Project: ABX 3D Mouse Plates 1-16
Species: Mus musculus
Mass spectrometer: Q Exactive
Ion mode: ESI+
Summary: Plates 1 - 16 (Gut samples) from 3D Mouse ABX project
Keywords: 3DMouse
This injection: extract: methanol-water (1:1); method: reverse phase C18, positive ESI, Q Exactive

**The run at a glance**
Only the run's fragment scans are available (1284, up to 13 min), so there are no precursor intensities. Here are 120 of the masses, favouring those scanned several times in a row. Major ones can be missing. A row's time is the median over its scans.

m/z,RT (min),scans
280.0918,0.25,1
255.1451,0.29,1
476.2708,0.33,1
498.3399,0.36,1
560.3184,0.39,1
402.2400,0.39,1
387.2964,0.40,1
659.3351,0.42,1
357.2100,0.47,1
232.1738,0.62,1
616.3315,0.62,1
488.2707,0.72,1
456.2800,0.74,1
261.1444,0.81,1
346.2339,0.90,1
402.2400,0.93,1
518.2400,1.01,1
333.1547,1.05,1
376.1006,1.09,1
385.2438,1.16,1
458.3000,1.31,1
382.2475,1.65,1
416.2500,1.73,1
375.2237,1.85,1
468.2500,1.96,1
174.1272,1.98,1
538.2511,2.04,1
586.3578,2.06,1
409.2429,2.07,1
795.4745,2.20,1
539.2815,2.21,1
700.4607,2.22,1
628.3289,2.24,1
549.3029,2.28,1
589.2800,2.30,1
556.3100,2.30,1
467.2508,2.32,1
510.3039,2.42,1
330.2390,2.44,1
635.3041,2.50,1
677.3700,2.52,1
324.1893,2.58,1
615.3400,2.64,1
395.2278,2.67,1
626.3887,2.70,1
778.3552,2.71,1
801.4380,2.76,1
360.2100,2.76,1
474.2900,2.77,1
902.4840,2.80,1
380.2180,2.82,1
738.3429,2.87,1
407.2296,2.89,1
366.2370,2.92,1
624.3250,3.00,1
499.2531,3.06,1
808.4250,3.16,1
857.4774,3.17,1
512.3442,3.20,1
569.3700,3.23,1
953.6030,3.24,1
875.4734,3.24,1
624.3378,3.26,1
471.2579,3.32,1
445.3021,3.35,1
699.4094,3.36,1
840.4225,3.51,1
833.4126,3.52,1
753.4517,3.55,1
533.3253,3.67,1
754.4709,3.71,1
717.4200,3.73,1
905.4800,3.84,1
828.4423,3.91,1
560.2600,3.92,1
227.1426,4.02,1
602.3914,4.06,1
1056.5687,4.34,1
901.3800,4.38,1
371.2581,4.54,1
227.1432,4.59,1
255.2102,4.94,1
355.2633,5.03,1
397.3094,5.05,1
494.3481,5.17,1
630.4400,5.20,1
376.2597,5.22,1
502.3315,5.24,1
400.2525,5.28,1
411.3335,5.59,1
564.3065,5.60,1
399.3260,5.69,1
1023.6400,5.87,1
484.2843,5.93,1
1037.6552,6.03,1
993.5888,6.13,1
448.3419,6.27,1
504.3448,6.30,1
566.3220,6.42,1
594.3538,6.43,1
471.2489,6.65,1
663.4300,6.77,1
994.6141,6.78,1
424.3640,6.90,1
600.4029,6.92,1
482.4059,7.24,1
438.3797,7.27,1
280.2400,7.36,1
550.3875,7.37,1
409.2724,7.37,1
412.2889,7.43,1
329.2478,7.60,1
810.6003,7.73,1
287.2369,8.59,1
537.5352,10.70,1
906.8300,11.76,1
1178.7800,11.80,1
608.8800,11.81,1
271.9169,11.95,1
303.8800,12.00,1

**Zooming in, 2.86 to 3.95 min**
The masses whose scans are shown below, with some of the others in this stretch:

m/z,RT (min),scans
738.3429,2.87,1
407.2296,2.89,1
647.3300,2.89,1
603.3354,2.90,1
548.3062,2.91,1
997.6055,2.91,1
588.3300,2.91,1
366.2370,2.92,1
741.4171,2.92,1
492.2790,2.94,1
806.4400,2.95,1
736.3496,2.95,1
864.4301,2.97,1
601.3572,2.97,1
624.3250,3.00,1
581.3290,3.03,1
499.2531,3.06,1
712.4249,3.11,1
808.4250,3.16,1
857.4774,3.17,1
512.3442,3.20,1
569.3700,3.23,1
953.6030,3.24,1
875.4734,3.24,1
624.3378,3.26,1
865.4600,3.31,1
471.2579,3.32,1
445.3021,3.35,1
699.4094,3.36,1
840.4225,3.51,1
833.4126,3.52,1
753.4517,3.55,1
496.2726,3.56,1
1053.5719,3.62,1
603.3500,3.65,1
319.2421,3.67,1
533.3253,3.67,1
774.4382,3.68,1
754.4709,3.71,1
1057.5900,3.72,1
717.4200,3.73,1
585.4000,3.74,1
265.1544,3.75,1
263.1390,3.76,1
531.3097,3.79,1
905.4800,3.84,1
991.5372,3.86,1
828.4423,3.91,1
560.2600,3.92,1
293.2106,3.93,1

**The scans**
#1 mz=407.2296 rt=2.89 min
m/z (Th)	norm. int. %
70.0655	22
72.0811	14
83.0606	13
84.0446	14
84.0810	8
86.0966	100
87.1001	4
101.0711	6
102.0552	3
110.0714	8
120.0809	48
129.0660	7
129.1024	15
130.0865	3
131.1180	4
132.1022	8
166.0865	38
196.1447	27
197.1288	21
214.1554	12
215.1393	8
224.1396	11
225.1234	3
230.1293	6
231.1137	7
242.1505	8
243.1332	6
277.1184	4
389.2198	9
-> [M+H]+ of C20H30N4O5; a weak lead is Gln-Leu-Phe, CC(C)CC(NC(=O)C(N)CCC(N)=O)C(=O)NC(Cc1ccccc1)C(=O)O or something close to it. Confidence 0.52. Likely class: Polypeptides.
Peak formulas, by exact mass: 70.0655: C4H8N+; 72.0811: C4H10N+; 83.0606: C4H7N2+; 84.0446: C4H6NO+; 84.0810: C5H10N+; 86.0966: C5H12N+; 101.0711: C4H9N2O+; 110.0714: C5H8N3+; 120.0809: C8H10N+; 129.0660: C5H9N2O2+; 131.1180: C6H15N2O+; 132.1022: C6H14NO2+; 166.0865: C9H12NO2+; 196.1447: C10H18N3O+; 197.1288: C10H17N2O2+; 214.1554: C10H20N3O2+ (loss of C10H11NO3); 215.1393: C10H19N2O3+ (loss of C10H12N2O2); 224.1396: C11H18N3O2+ (loss of C9H13NO3); 230.1293: C13H16N3O+ (loss of C7H15NO4); 231.1137: C13H15N2O2+ (loss of C7H16N2O3); 242.1505: C11H20N3O3+ (loss of C9H11NO2); 277.1184: C14H17N2O4+ (loss of C6H14N2O); 389.2198: C20H29N4O4+ (loss of H2O)

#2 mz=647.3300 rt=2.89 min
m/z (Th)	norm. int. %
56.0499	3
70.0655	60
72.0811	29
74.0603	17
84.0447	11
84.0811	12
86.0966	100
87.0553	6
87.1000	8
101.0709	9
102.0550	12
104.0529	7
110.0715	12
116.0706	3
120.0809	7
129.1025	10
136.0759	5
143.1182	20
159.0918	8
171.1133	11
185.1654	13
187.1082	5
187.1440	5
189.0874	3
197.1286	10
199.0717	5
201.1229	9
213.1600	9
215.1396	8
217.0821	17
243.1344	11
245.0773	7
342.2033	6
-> Fragments with one fitting formula: 171.1133 C8H15N2O2+, 159.0918 C10H11N2+, 143.1182 C7H15N2O+, 136.0759 C8H10NO+, 120.0809 C8H10N+, 110.0715 C5H8N3+, 102.0550 C4H8NO2+, 101.0709 C4H9N2O+, 87.0553 C3H7N2O+, 86.0966 C5H12N+, 84.0811 C5H10N+, 84.0447 C4H6NO+, 74.0603 C3H8NO+, 72.0811 C4H10N+, 70.0655 C4H8N+. Possible markers: 86.0966 (leucine or isoleucine immonium), 70.0655 (proline immonium). No confident formula. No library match.

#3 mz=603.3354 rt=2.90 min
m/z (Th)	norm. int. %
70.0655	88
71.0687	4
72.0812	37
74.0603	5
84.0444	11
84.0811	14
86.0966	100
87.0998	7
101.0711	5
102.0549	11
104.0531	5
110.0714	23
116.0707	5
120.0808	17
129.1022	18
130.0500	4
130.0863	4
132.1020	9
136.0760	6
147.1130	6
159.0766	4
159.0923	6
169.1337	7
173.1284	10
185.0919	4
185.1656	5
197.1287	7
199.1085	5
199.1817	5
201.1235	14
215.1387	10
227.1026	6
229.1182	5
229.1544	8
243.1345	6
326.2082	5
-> Tentative composition C26H47N6O10+. This ion alone may not settle the call. Confidence 0.70.
Peak formulas, by exact mass: 70.0655: C4H8N+; 72.0812: C4H10N+; 74.0603: C3H8NO+; 84.0444: C4H6NO+; 84.0811: C5H10N+; 86.0966: C5H12N+; 101.0711: C4H9N2O+; 102.0549: C4H8NO2+; 110.0714: C5H8N3+; 116.0707: C5H10NO2+; 120.0808: C8H10N+; 130.0500: C5H8NO3+; 130.0863: C6H12NO2+; 132.1020: C6H14NO2+; 136.0760: C8H10NO+; 147.1130: C6H15N2O2+; 159.0766: C6H11N2O3+; 159.0923: C10H11N2+; 169.1337: C9H17N2O+; 173.1284: C8H17N2O2+; 185.0919: C8H13N2O3+; 185.1656: C10H21N2O+; 197.1287: C10H17N2O2+; 199.1085: C9H15N2O3+; 199.1817: C11H23N2O+; 201.1235: C9H17N2O3+; 215.1387: C10H19N2O3+; 227.1026: C10H15N2O4+; 229.1182: C10H17N2O4+; 229.1544: C11H21N2O3+; 243.1345: C11H19N2O4+; 326.2082: C16H28N3O4+

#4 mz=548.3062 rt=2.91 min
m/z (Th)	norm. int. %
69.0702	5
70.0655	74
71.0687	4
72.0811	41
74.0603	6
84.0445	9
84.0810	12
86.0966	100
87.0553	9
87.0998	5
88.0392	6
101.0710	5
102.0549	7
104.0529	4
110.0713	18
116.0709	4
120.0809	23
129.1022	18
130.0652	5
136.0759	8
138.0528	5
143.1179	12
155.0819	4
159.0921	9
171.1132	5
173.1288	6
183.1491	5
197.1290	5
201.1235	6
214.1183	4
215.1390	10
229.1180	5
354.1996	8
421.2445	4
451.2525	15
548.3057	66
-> C25H43N5NaO7+; most likely C25H43N5O7 as [M+Na]+. No structure assigned. Confidence 0.82. Likely class: Polypeptides. This ion alone may not settle the call.
Peak formulas, by exact mass: 69.0702: C5H9+; 70.0655: C4H8N+; 72.0811: C4H10N+; 74.0603: C3H8NO+; 84.0445: C4H6NO+; 84.0810: C5H10N+; 86.0966: C5H12N+; 87.0553: C3H7N2O+; 88.0392: C3H6NO2+; 101.0710: C4H9N2O+; 102.0549: C4H8NO2+; 110.0713: C5H8N3+; 116.0709: C5H10NO2+; 120.0809: C8H10N+; 130.0652: C9H8N+; 136.0759: C8H10NO+; 138.0528: C5H9NNaO2+; 143.1179: C7H15N2O+; 155.0819: C7H11N2O2+; 159.0921: C10H11N2+; 171.1132: C8H15N2O2+; 173.1288: C8H17N2O2+; 183.1491: C10H19N2O+; 197.1290: C10H17N2O2+; 201.1235: C9H17N2O3+; 214.1183: C9H16N3O3+; 215.1390: C10H19N2O3+; 229.1180: C10H17N2O4+; 451.2525: C20H36N4NaO6+ (loss of C5H7NO); 548.3057: C25H43N5NaO7+ precursor

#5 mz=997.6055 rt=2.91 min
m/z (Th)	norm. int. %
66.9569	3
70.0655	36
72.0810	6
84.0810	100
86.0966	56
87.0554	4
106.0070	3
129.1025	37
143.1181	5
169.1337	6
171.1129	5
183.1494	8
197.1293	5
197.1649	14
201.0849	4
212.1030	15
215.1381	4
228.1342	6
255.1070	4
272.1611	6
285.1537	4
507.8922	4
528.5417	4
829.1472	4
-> Tentative composition C45H81N12O13+. Confidence 0.57.
Peak formulas, by exact mass: 70.0655: C4H8N+; 72.0810: C4H10N+; 84.0810: C5H10N+; 86.0966: C5H12N+; 143.1181: C7H15N2O+; 169.1337: C9H17N2O+; 171.1129: C8H15N2O2+; 183.1494: C10H19N2O+; 197.1293: C10H17N2O2+; 197.1649: C11H21N2O+; 212.1030: C9H14N3O3+; 228.1342: C10H18N3O3+

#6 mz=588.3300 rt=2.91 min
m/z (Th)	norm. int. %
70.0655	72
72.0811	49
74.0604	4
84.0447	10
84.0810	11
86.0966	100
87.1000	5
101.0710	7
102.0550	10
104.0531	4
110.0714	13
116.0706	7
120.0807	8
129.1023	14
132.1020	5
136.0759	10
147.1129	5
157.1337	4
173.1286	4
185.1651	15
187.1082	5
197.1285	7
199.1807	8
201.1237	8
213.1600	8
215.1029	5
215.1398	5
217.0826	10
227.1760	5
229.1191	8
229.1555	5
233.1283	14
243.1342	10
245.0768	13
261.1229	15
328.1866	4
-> Fragments with one fitting formula: 136.0759 C8H10NO+, 132.1020 C6H14NO2+, 120.0807 C8H10N+, 116.0706 C5H10NO2+, 110.0714 C5H8N3+, 102.0550 C4H8NO2+, 101.0710 C4H9N2O+, 86.0966 C5H12N+, 84.0810 C5H10N+, 84.0447 C4H6NO+, 72.0811 C4H10N+, 70.0655 C4H8N+. Possible markers: 86.0966 (leucine or isoleucine immonium), 70.0655 (proline immonium). No confident formula. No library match.

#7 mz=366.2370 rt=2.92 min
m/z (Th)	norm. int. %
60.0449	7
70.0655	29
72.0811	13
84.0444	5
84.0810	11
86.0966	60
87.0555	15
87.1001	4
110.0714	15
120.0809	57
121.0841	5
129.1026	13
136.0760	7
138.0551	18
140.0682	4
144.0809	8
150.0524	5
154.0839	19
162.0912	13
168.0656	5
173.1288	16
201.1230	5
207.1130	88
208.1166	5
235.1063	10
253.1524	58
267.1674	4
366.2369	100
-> C17H33N3NaO4+; most likely C17H33N3O4 as [M+Na]+. No structure assigned. Confidence 0.77.
Peak formulas, by exact mass: 60.0449: C2H6NO+; 70.0655: C4H8N+; 72.0811: C4H10N+; 84.0444: C4H6NO+; 84.0810: C5H10N+; 86.0966: C5H12N+; 87.0555: C3H7N2O+; 110.0714: C5H8N3+; 120.0809: C8H10N+; 136.0760: C8H10NO+; 138.0551: C7H8NO2+; 140.0682: C5H11NNaO2+; 144.0809: C10H10N+; 150.0524: C6H9NNaO2+; 154.0839: C6H13NNaO2+; 162.0912: C10H12NO+; 168.0656: C8H10NO3+; 173.1288: C8H17N2O2+ (loss of C9H16NNaO2); 201.1230: C9H17N2O3+ (loss of C8H16NNaO); 235.1063: C10H16N2NaO3+ (loss of C7H17NO); 253.1524: C11H22N2NaO3+ (loss of C6H11NO); 267.1674: C12H24N2NaO3+ (loss of C5H9NO); 366.2369: C17H33N3NaO4+ precursor

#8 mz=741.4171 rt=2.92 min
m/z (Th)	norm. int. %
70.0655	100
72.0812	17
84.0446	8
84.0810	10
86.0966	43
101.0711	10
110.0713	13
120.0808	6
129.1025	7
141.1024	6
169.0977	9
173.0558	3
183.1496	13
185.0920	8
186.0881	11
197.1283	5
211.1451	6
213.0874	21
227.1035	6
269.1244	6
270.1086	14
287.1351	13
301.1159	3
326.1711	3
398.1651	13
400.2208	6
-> Tentative composition C33H57N8O11+. This scan alone may not settle the call. Confidence 0.64.
Peak formulas, by exact mass: 70.0655: C4H8N+; 72.0812: C4H10N+; 84.0446: C4H6NO+; 84.0810: C5H10N+; 86.0966: C5H12N+; 101.0711: C4H9N2O+; 110.0713: C5H8N3+; 120.0808: C8H10N+; 141.1024: C7H13N2O+; 169.0977: C8H13N2O2+; 183.1496: C10H19N2O+; 185.0920: C8H13N2O3+; 186.0881: C7H12N3O3+; 197.1283: C10H17N2O2+; 211.1451: C11H19N2O2+; 213.0874: C9H13N2O4+; 270.1086: C11H16N3O5+

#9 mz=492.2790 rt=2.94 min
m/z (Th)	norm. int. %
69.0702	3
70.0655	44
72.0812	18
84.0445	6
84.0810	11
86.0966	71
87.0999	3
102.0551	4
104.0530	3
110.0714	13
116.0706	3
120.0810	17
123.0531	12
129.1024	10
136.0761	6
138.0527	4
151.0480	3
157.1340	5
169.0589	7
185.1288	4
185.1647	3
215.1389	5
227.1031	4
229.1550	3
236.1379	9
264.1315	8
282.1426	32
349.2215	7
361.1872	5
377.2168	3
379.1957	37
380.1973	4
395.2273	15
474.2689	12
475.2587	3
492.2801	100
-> Mass differences fit H2O to 474.2689. Fragments with one fitting formula: 157.1340 C8H17N2O+, 136.0761 C8H10NO+, 120.0810 C8H10N+, 110.0714 C5H8N3+, 102.0551 C4H8NO2+, 86.0966 C5H12N+, 84.0810 C5H10N+, 84.0445 C4H6NO+, 72.0812 C4H10N+, 70.0655 C4H8N+. Possible markers: 120.0810 (phenylalanine immonium), 110.0714 (histidine immonium), 86.0966 (leucine or isoleucine immonium). No confident formula. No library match.

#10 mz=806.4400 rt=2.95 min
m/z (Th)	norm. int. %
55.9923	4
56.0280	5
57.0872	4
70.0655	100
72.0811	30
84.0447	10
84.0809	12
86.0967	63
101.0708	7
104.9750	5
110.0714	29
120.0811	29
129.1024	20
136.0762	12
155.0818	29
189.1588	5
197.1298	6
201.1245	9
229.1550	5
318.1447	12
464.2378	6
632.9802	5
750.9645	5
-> Fragments with one fitting formula: 155.0818 C7H11N2O2+, 136.0762 C8H10NO+, 120.0811 C8H10N+, 110.0714 C5H8N3+, 101.0708 C4H9N2O+, 86.0967 C5H12N+, 84.0809 C5H10N+, 84.0447 C4H6NO+, 72.0811 C4H10N+, 70.0655 C4H8N+. Possible markers: 120.0811 (phenylalanine immonium), 110.0714 (histidine immonium), 86.0967 (leucine or isoleucine immonium). No confident formula. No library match.

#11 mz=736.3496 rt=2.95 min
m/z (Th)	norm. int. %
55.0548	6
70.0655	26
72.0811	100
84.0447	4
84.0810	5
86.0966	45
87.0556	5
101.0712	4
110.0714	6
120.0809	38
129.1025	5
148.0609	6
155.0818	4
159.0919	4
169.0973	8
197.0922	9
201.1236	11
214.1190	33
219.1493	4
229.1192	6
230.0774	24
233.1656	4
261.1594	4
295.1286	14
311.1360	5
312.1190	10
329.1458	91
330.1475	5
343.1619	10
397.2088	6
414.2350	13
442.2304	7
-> C33H50N7O12+; most likely C33H49N7O12 as [M+H]+. No structure assigned. Confidence 0.72.
Possible structures for C33H49N7O12 [M+H]+ (probability): CCC(C)C(NC(=O)C(CC(=O)O)NC(=O)C(CC(N)=O)NC(=O)C(N)C(C)C)C(=O)NC(Cc1ccccc1)C(=O)NC(CCC(=O)O)C(=O)O (in silico) 0.10; something else 0.90
Peak formulas, by exact mass: 55.0548: C4H7+; 70.0655: C4H8N+; 72.0811: C4H10N+; 84.0810: C5H10N+; 86.0966: C5H12N+; 87.0556: C3H7N2O+; 101.0712: C4H9N2O+; 110.0714: C5H8N3+; 120.0809: C8H10N+; 148.0609: C5H10NO4+; 169.0973: C8H13N2O2+; 197.0922: C9H13N2O3+; 201.1236: C9H17N2O3+; 214.1190: C9H16N3O3+; 230.0774: C8H12N3O5+; 261.1594: C15H21N2O2+; 295.1286: C14H19N2O5+; 311.1360: C13H19N4O5+; 312.1190: C13H18N3O6+; 343.1619: C14H23N4O6+

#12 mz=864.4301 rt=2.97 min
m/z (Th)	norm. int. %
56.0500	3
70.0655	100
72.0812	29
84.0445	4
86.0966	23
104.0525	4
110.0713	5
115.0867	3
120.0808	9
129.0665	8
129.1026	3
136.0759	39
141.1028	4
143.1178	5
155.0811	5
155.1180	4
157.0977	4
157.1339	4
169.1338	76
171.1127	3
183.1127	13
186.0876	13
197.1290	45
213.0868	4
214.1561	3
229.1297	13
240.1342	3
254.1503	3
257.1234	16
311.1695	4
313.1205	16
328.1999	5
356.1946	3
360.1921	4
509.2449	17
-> Fragments with one fitting formula: 169.1338 C9H17N2O+, 143.1178 C7H15N2O+, 136.0759 C8H10NO+, 129.0665 C5H9N2O2+, 120.0808 C8H10N+, 110.0713 C5H8N3+, 86.0966 C5H12N+, 72.0812 C4H10N+, 70.0655 C4H8N+. Possible markers: 136.0759 (tyrosine immonium), 86.0966 (leucine or isoleucine immonium), 70.0655 (proline immonium). No confident formula. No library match.

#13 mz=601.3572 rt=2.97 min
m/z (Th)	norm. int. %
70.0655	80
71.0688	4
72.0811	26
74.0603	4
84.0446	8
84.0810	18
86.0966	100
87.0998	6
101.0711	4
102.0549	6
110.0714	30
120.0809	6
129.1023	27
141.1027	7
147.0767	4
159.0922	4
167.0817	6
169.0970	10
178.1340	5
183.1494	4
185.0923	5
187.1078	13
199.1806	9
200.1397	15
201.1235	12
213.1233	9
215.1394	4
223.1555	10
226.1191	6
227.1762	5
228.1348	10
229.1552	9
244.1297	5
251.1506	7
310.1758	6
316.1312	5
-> Fragments with one fitting formula: 167.0817 C8H11N2O2+, 141.1027 C7H13N2O+, 120.0809 C8H10N+, 110.0714 C5H8N3+, 102.0549 C4H8NO2+, 86.0966 C5H12N+, 84.0810 C5H10N+, 84.0446 C4H6NO+, 72.0811 C4H10N+, 70.0655 C4H8N+. Possible markers: 110.0714 (histidine immonium), 86.0966 (leucine or isoleucine immonium), 84.0810 (lysine or pipecolate immonium). Ranked ion formulas (unconfirmed): C27H49N6O9+, score 0.13. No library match.

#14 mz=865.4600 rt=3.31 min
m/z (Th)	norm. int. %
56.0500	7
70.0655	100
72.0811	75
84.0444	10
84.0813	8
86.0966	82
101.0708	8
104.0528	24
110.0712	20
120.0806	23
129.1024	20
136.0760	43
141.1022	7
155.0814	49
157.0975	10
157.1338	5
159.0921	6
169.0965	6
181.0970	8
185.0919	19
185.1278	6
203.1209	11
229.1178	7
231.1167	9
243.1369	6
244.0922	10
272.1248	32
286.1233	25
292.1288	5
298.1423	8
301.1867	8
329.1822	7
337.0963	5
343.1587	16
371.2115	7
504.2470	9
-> Tentative composition C47H61N8O8+. Confidence 0.54.
Peak formulas, by exact mass: 56.0500: C3H6N+; 70.0655: C4H8N+; 72.0811: C4H10N+; 84.0444: C4H6NO+; 84.0813: C5H10N+; 86.0966: C5H12N+; 101.0708: C4H9N2O+; 110.0712: C5H8N3+; 120.0806: C8H10N+; 136.0760: C8H10NO+; 141.1022: C7H13N2O+; 155.0814: C7H11N2O2+; 157.0975: C7H13N2O2+; 157.1338: C8H17N2O+; 159.0921: C10H11N2+; 181.0970: C9H13N2O2+; 185.0919: C8H13N2O3+; 229.1178: C10H17N2O4+; 244.0922: C9H14N3O5+; 286.1233: C20H16NO+; 292.1288: C14H18N3O4+; 298.1423: C14H16N7O+; 301.1867: C13H25N4O4+; 329.1822: C14H25N4O5+; 343.1587: C9H23N6O8+; 371.2115: C25H27N2O+; 504.2470: C24H34N5O7+

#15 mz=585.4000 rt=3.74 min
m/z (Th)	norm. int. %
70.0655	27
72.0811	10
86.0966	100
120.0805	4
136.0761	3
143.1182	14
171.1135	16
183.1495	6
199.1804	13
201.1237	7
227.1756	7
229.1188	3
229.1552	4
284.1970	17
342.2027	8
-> C28H53N6O7+; most likely C28H52N6O7 as [M+H]+. No structure assigned. Confidence 0.95.
Peak formulas, by exact mass: 70.0655: C4H8N+; 72.0811: C4H10N+; 86.0966: C5H12N+; 143.1182: C7H15N2O+; 171.1135: C8H15N2O2+; 183.1495: C10H19N2O+; 199.1804: C11H23N2O+; 201.1237: C9H17N2O3+; 227.1756: C12H23N2O2+; 229.1552: C11H21N2O3+; 284.1970: C14H26N3O3+; 342.2027: C16H28N3O5+

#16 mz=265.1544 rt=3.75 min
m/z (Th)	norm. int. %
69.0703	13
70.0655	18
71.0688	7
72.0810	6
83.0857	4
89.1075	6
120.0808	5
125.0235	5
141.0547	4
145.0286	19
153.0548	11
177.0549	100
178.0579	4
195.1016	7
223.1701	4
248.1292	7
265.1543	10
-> The ion is C14H21N2O3+. Confidence 1.00.
Peak formulas, by exact mass: 69.0703: C5H9+ (loss of C9H12N2O3); 70.0655: C4H8N+ (loss of C10H13NO3); 72.0810: C4H10N+ (loss of C10H11NO3); 89.1075: C4H13N2+ (loss of C10H8O3); 120.0808: C8H10N+ (loss of C6H11NO3); 125.0235: C6H5O3+ (loss of C8H16N2); 145.0286: C9H5O2+; 153.0548: C8H9O3+ (loss of C6H12N2); 177.0549: C10H9O3+ (loss of C4H12N2); 195.1016: C11H15O3+ (loss of C3H6N2); 248.1292: C14H18NO3+ (loss of NH3); 265.1543: C14H21N2O3+ precursor

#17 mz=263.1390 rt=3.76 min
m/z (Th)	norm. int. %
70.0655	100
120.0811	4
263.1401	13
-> [M+H]+ of C14H18N2O3; a weak lead is Prolylyphenylalanine, O=C(O)C(Cc1ccccc1)NC(=O)C1CCCN1 or something close to it. Confidence 0.58. Likely class: Carboxylic acids and derivatives.
Peak formulas, by exact mass: 70.0655: C4H8N+ (loss of C10H11NO3); 120.0811: C8H10N+ (loss of C6H9NO3); 263.1401: C14H19N2O3+ precursor

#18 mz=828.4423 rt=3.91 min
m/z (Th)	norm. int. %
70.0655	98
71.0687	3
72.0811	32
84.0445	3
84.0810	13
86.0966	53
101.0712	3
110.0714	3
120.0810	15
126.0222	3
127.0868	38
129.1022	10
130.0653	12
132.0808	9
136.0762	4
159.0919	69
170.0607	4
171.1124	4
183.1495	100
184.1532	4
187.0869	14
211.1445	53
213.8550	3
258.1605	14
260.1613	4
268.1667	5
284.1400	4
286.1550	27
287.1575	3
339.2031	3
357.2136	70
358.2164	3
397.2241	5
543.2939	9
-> C43H58N9O8+; most likely C43H57N9O8 as [M+H]+. No structure assigned. Confidence 0.94.
Peak formulas, by exact mass: 70.0655: C4H8N+; 72.0811: C4H10N+; 84.0810: C5H10N+; 86.0966: C5H12N+; 120.0810: C8H10N+; 127.0868: C6H11N2O+; 130.0653: C9H8N+; 132.0808: C9H10N+; 136.0762: C8H10NO+; 159.0919: C10H11N2+; 170.0607: C11H8NO+; 183.1495: C10H19N2O+; 187.0869: C11H11N2O+; 211.1445: C11H19N2O2+; 258.1605: C15H20N3O+; 268.1667: C13H22N3O3+; 286.1550: C16H20N3O2+; 357.2136: C16H29N4O5+

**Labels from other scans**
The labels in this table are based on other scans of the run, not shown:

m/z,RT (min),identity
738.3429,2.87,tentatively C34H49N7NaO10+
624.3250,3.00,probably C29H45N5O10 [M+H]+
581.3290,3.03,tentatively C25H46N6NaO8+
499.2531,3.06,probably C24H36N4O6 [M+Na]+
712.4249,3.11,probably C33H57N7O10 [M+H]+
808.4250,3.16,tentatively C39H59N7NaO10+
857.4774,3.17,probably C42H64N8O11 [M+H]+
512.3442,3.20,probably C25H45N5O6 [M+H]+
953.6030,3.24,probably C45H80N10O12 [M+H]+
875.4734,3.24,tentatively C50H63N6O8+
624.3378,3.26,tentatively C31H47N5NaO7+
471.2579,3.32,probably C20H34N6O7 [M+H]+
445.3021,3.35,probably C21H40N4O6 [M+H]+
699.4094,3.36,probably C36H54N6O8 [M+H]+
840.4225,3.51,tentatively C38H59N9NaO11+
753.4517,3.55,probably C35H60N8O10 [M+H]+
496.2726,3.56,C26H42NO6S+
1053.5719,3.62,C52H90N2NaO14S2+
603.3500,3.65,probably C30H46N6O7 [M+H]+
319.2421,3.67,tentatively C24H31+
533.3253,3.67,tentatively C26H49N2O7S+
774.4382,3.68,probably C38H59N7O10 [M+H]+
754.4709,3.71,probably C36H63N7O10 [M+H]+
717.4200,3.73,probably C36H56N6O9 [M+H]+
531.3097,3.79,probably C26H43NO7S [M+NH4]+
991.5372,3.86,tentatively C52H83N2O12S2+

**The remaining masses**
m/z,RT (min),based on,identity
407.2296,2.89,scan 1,"tentatively Gln-Leu-Phe or an isomer, C20H30N4O5 [M+H]+"
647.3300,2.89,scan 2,unknown
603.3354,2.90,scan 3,tentatively C26H47N6O10+
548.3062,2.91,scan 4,probably C25H43N5O7 [M+Na]+
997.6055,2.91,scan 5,tentatively C45H81N12O13+
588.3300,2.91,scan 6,unknown
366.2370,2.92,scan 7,probably C17H33N3O4 [M+Na]+
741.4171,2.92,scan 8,tentatively C33H57N8O11+
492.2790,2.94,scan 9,unknown
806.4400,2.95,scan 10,unknown
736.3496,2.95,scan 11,probably C33H49N7O12 [M+H]+
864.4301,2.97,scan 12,unknown
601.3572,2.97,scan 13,unknown
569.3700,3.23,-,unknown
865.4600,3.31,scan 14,tentatively C47H61N8O8+
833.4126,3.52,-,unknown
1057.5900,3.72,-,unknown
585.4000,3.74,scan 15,probably C28H52N6O7 [M+H]+
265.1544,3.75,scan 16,C14H21N2O3+
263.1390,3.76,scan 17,"tentatively Prolylyphenylalanine or an isomer, C14H18N2O3 [M+H]+"
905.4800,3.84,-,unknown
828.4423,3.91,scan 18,probably C43H57N9O8 [M+H]+
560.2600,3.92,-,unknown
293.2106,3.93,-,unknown